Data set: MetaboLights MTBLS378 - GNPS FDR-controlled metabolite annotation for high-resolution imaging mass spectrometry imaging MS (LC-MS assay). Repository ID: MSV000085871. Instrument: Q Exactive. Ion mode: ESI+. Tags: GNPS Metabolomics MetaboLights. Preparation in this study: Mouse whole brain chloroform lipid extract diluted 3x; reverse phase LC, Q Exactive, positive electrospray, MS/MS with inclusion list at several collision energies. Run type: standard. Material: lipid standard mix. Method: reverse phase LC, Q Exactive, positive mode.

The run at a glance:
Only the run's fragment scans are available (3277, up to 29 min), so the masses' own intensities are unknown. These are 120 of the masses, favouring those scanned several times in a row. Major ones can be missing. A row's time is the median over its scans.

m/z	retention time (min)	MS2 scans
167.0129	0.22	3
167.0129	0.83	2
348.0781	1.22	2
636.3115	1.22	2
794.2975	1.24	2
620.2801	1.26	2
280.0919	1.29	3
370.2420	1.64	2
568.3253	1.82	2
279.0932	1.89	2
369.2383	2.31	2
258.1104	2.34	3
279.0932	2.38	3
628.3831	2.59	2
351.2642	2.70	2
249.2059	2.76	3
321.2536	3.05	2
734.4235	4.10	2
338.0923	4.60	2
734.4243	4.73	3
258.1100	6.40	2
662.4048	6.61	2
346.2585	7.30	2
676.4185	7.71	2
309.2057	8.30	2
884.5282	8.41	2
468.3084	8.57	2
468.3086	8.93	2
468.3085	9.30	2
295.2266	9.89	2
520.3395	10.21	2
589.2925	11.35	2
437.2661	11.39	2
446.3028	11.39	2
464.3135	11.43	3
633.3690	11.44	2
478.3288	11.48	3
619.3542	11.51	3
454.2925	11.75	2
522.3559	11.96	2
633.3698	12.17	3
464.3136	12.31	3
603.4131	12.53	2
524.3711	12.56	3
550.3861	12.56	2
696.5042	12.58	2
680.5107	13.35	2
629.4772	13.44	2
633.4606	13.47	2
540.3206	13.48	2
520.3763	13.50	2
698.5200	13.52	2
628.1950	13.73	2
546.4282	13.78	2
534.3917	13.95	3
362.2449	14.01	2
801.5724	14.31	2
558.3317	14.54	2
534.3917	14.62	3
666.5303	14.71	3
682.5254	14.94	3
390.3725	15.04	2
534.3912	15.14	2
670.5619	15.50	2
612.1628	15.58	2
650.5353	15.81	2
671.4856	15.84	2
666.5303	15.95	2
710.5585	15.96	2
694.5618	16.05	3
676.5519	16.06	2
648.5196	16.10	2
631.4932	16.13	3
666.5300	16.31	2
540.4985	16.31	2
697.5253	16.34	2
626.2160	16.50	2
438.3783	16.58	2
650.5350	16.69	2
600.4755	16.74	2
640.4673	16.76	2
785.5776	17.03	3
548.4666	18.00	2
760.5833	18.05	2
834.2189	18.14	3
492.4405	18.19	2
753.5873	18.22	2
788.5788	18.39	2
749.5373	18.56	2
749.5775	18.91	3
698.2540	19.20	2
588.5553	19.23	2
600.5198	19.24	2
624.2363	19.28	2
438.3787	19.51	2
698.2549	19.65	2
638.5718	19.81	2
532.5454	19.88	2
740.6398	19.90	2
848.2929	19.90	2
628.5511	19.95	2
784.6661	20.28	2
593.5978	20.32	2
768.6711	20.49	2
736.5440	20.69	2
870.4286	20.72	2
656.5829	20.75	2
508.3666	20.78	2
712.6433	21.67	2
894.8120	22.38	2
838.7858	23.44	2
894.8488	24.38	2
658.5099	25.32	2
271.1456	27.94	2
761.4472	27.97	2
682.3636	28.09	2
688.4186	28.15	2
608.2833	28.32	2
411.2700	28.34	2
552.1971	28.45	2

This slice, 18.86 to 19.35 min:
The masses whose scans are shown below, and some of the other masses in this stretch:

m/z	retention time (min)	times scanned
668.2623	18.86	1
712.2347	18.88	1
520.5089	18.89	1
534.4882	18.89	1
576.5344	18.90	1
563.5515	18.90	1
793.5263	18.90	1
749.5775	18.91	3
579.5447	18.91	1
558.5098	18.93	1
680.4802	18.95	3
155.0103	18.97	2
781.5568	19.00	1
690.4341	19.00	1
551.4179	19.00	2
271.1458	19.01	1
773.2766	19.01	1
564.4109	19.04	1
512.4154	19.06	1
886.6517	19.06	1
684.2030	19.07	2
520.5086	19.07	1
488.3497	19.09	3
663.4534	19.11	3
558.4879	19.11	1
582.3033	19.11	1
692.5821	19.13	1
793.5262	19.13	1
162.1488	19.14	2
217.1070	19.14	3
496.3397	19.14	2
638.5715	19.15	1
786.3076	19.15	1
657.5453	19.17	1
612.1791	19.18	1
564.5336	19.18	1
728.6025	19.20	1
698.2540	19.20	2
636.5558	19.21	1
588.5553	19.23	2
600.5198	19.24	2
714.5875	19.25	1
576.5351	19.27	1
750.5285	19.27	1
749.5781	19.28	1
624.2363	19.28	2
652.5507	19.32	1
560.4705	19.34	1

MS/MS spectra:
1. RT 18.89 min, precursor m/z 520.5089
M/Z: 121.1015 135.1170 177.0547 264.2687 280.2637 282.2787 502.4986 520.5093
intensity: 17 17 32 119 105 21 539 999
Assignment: Composition C34H66NO2+; not identified further.
Annotated peaks: 264.2687 C18H34N+ | 280.2637 C18H34NO+ | 502.4986 C34H64NO+ | 520.5093 C34H66NO2+ (precursor)

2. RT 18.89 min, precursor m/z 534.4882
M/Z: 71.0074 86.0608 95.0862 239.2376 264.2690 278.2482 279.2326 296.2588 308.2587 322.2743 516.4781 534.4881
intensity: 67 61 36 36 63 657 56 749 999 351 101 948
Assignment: Tentative composition C34H64NO3+.
Annotated peaks: 86.0608 C4H8NO+ | 264.2690 C18H34N+ | 278.2482 C18H32NO+ | 279.2326 C18H31O2+ | 296.2588 C18H34NO2+ | 308.2587 C19H34NO2+ | 322.2743 C20H36NO2+ | 516.4781 C34H62NO2+ | 534.4881 C34H64NO3+ (precursor)

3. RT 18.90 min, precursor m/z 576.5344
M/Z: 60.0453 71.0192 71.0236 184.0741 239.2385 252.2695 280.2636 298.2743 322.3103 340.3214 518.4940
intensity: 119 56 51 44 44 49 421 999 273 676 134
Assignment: Tentative formulas, best first: C37H70NO3+, score 0.87. If right, neutral C37H69NO3, [M+H]+. Assuming C37H70NO3+: assigned product ions: 518.4940 C34H64NO2+, 340.3214 C21H42NO2+, 322.3103 C21H40NO+, 298.2743 C18H36NO2+, 280.2636 C18H34NO+, 252.2695 C17H34N+, 239.2385 C16H31O+, 60.0453 C2H6NO+. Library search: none.

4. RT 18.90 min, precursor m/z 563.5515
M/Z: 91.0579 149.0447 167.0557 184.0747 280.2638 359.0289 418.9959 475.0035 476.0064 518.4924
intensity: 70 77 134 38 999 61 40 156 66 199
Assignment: Small ions: 149.0447 C5H9O5+. Tentative formulas, best first: C36H71N2O2+, score 0.41. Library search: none.

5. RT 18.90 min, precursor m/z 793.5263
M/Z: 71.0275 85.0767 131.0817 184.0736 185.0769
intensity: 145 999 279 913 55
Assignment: Small ions: 131.0817 C5H11N2O2+, 85.0767 C4H9N2+. Formula: undetermined. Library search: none.

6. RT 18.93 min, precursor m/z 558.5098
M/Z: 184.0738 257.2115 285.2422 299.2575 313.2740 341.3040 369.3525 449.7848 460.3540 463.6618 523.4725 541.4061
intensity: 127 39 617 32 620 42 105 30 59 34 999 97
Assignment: DG 14:0_16:0, C33H64O5, [M+NH4]+; diacylglycerol by its class-specific fragments.
Annotated peaks: 285.2422 C17H33O3+ | 313.2740 C19H37O3+ | 523.4725 C33H63O4+

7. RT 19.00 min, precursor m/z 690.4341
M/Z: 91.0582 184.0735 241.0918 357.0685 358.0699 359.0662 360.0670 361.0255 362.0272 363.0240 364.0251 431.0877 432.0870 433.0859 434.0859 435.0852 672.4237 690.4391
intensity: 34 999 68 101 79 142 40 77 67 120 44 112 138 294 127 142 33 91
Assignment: Tentatively the lipid PS 29:2 (C35H64NO10P, [M+H]+).

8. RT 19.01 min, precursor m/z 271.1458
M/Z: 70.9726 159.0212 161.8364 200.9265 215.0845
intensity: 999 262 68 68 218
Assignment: Tentative composition C14H24O3P+. Much of the strong signal is not assigned to this ion.

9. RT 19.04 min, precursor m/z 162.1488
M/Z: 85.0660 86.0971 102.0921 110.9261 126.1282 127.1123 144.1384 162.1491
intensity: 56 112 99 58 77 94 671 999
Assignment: Composition C8H20NO2+; not identified further.
Annotated peaks: 86.0971 C5H12N+ | 102.0921 C5H12NO+ | 126.1282 C8H16N+ | 127.1123 C8H15O+ | 144.1384 C8H18NO+ | 162.1491 C8H20NO2+ (precursor)

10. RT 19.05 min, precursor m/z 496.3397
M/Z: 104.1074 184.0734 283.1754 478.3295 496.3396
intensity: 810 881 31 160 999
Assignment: [M+H]+ of LPC 16:0, C24H50NO7P (rule-based lipid annotation). Branching and the place of the chain on the backbone are not determined.
Annotated peaks: 104.1074 C5H14NO+ | 478.3295 C24H49NO6P+ | 496.3396 C24H51NO7P+ (precursor)

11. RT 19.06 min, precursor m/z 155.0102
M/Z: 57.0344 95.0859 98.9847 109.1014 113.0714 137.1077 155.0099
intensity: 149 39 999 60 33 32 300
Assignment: Composition C3H8O5P+; not identified further. May be an in-source fragment.
Annotated peaks: 57.0344 C3H5O+ | 98.9847 H4O4P+ | 155.0099 C3H8O5P+ (precursor)

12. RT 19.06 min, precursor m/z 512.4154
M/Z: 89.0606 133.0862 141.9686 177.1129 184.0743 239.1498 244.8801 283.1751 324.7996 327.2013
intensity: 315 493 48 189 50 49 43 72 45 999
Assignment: C26H58NO8+; most likely C26H54O8 as [M+NH4]+. No structure assigned. Likely class: Organooxygen compounds.
Chance of each structure for C26H54O8 [M+NH4]+: Dodecylheptaglycol, CCCCCCCCCCCCOCCOCCOCCOCCOCCOCCOCCO: 14% | CCCCCCCCCCC(C)OCCOCCOCCOCCOCCOCCOCCO (in silico): 7% | CCCCCCCC(CCCC)OCCOCCOCCOCCOCCOCCOCCO: 6% | something else: 73%
Annotated peaks: 89.0606 C4H9O2+ | 133.0862 C6H13O3+ | 177.1129 C8H17O4+ | 239.1498 C10H23O6+ | 283.1751 C12H27O7+ | 327.2013 C14H31O8+

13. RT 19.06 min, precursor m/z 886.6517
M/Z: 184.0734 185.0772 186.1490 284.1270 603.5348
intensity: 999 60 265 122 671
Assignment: Tentative composition C49H93NO10P+. Likely class: Glycerophospholipids.
Annotated peaks: 186.1490 C10H20NO2+ | 284.1270 C10H23NO6P+ | 603.5348 C39H71O4+

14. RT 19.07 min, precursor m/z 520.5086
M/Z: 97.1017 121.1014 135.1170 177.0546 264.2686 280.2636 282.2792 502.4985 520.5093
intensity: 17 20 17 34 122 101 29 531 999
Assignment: Composition C34H66NO2+; not identified further.
Annotated peaks: 264.2686 C18H34N+ | 280.2636 C18H34NO+ | 282.2792 C18H36NO+ | 502.4985 C34H64NO+ | 520.5093 C34H66NO2+ (precursor)

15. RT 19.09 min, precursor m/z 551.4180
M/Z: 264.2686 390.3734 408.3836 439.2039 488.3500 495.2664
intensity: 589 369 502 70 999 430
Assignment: Tentative composition C28H60N2O6P+.
Annotated peaks: 264.2686 C18H34N+ | 390.3734 C26H48NO+ | 408.3836 C26H50NO2+ | 488.3500 C26H51NO5P+

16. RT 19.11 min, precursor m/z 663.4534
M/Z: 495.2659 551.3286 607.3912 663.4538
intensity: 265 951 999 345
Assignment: [M+H]+ of C42H63O4P, probably Tris(2,4-di-tert-butylphenyl)phosphate, CC(C)(C)c1ccc(OP(=O)(Oc2ccc(C(C)(C)C)cc2C(C)(C)C)Oc2ccc(C(C)(C)C)cc2C(C)(C)C)c(C(C)(C)C)c1. Likely class: Organic phosphoric acids and derivatives.
Chance of each structure for C42H63O4P [M+H]+: Tris(2,4-di-tert-butylphenyl)phosphate, CC(C)(C)c1ccc(OP(=O)(Oc2ccc(C(C)(C)C)cc2C(C)(C)C)Oc2ccc(C(C)(C)C)cc2C(C)(C)C)c(C(C)(C)C)c1: 78% | something else: 22%
Annotated peaks: 495.2659 C30H40O4P+ | 551.3286 C34H48O4P+ | 607.3912 C38H56O4P+ | 663.4538 C42H64O4P+ (precursor)

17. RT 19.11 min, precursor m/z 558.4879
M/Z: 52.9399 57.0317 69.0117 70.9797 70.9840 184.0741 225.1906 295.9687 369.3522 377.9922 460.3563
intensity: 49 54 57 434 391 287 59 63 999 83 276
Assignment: Tentative composition C36H64NO3+.

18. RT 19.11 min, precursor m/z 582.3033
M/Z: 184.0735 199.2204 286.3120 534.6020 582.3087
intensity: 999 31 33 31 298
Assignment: Tentative formulas, best first: C31H45NNaO8+, score 0.19. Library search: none.

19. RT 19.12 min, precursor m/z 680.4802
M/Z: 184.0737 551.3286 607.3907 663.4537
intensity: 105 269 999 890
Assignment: [M+NH4]+ of C42H63O4P; probably Tris(2,4-di-tert-butylphenyl)phosphate, CC(C)(C)c1ccc(OP(=O)(Oc2ccc(C(C)(C)C)cc2C(C)(C)C)Oc2ccc(C(C)(C)C)cc2C(C)(C)C)c(C(C)(C)C)c1 or a near isomer. Likely class: Organic phosphoric acids and derivatives.
Chance of each structure for C42H63O4P [M+NH4]+: Tris(2,4-di-tert-butylphenyl)phosphate, CC(C)(C)c1ccc(OP(=O)(Oc2ccc(C(C)(C)C)cc2C(C)(C)C)Oc2ccc(C(C)(C)C)cc2C(C)(C)C)c(C(C)(C)C)c1: 40% | tris(3,5-ditert-butylphenyl) phosphate, CC(C)(C)c1cc(OP(=O)(Oc2cc(C(C)(C)C)cc(C(C)(C)C)c2)Oc2cc(C(C)(C)C)cc(C(C)(C)C)c2)cc(C(C)(C)C)c1: 4% | something else: 56%
Annotated peaks: 551.3286 C34H48O4P+ | 607.3907 C38H56O4P+ | 663.4537 C42H64O4P+

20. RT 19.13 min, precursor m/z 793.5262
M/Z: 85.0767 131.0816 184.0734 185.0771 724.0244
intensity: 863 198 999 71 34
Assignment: Small ions: 131.0816 C5H11N2O2+, 85.0767 C4H9N2+. Formula: undetermined. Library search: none.

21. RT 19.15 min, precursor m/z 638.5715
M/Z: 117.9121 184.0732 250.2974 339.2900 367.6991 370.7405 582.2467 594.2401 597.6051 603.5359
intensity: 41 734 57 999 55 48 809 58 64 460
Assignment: Fragments are those of a diacylglycerol. Mass fits DG 18:1_18:1, C39H72O5, as [M+NH4]+.
Annotated peaks: 339.2900 C21H39O3+ | 603.5359 C39H71O4+

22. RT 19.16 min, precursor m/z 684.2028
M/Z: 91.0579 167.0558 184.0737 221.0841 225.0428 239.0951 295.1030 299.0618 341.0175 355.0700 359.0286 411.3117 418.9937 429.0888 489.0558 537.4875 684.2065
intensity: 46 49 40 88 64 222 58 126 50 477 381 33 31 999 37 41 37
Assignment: Likely siloxane background ion.

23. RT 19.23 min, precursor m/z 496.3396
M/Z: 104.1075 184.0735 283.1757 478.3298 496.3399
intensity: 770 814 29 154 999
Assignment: Fragments are those of a lysophosphatidylcholine. Mass fits LPC 16:0, C24H50NO7P, as [M+H]+.
Annotated peaks: 104.1075 C5H14NO+ | 478.3298 C24H49NO6P+ | 496.3399 C24H51NO7P+ (precursor)

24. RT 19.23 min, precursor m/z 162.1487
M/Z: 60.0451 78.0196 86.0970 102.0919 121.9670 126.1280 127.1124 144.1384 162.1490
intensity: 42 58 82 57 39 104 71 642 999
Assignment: Composition C8H20NO2+; not identified further.
Annotated peaks: 60.0451 C2H6NO+ | 86.0970 C5H12N+ | 102.0919 C5H12NO+ | 126.1280 C8H16N+ | 127.1124 C8H15O+ | 144.1384 C8H18NO+ | 162.1490 C8H20NO2+ (precursor)

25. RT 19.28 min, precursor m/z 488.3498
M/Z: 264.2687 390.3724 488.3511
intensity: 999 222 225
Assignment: Likely the lipid CerP 26:1;O2 (C26H52NO6P, [M+H-H2O]+).
Annotated peaks: 264.2687 C18H34N+ | 488.3511 C26H51NO5P+ (precursor)

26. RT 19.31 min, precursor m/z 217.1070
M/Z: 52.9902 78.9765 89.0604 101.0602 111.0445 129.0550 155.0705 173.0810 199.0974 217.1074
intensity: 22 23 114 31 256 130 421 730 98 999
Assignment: Composition C10H17O5+; not identified further. A better scan would help confirm this.
Annotated peaks: 89.0604 C4H9O2+ | 101.0602 C5H9O2+ | 111.0445 C6H7O2+ | 129.0550 C6H9O3+ | 155.0705 C8H11O3+ | 173.0810 C8H13O4+ | 199.0974 C10H15O4+ | 217.1074 C10H17O5+ (precursor)

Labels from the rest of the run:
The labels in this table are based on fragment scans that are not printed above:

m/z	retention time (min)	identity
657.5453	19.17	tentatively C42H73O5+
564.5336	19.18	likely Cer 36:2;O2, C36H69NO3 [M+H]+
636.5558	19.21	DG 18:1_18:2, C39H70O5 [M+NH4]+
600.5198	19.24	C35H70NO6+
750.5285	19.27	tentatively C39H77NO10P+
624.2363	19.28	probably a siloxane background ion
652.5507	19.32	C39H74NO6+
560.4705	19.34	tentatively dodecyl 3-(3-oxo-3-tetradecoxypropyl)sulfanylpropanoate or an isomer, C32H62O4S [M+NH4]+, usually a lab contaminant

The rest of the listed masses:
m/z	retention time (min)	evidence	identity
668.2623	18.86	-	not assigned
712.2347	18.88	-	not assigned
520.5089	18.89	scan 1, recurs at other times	C34H66NO2+ (perhaps background, or a peak's tail)
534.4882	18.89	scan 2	tentatively C34H64NO3+
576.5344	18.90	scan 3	not assigned
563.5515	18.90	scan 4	not assigned
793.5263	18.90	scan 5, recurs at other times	not assigned (perhaps background, or a peak's tail)
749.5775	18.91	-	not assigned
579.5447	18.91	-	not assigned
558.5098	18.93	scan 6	DG 14:0_16:0, C33H64O5 [M+NH4]+
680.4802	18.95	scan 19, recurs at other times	likely Tris(2,4-di-tert-butylphenyl)phosphate or an isomer, C42H63O4P [M+NH4]+, usually a lab contaminant (perhaps background, or a peak's tail)
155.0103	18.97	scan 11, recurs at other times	C3H8O5P+ (perhaps background, or a peak's tail)
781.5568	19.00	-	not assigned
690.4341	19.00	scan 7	tentatively PS 29:2, C35H64NO10P [M+H]+
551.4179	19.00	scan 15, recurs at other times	tentatively C28H60N2O6P+ (perhaps background, or a peak's tail)
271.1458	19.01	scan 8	tentatively C14H24O3P+ (the spectrum may be mixed)
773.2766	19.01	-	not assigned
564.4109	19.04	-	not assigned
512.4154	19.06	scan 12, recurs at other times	probably C26H54O8 [M+NH4]+ (perhaps background, or a peak's tail)
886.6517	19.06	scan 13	tentatively C49H93NO10P+
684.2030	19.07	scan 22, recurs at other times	probably a siloxane background ion (perhaps background, or a peak's tail)
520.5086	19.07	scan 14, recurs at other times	C34H66NO2+ (perhaps background, or a peak's tail)
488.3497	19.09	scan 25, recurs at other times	likely CerP 26:1;O2, C26H52NO6P [M+H-H2O]+, often an added standard (perhaps background, or a peak's tail)
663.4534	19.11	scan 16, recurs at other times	likely Tris(2,4-di-tert-butylphenyl)phosphate, C42H63O4P [M+H]+, usually a lab contaminant (perhaps background, or a peak's tail)
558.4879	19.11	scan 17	tentatively C36H64NO3+
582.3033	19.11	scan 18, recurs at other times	not assigned (perhaps background, or a peak's tail)
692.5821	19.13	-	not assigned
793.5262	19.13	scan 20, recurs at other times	not assigned (perhaps background, or a peak's tail)
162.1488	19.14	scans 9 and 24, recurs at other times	C8H20NO2+ (perhaps background, or a peak's tail)
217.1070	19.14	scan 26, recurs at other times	probably C10H17O5+ (perhaps background, or a peak's tail)
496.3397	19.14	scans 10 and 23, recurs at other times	LPC 16:0, C24H50NO7P [M+H]+ (perhaps background, or a peak's tail)
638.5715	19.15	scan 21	DG 18:1_18:1, C39H72O5 [M+NH4]+
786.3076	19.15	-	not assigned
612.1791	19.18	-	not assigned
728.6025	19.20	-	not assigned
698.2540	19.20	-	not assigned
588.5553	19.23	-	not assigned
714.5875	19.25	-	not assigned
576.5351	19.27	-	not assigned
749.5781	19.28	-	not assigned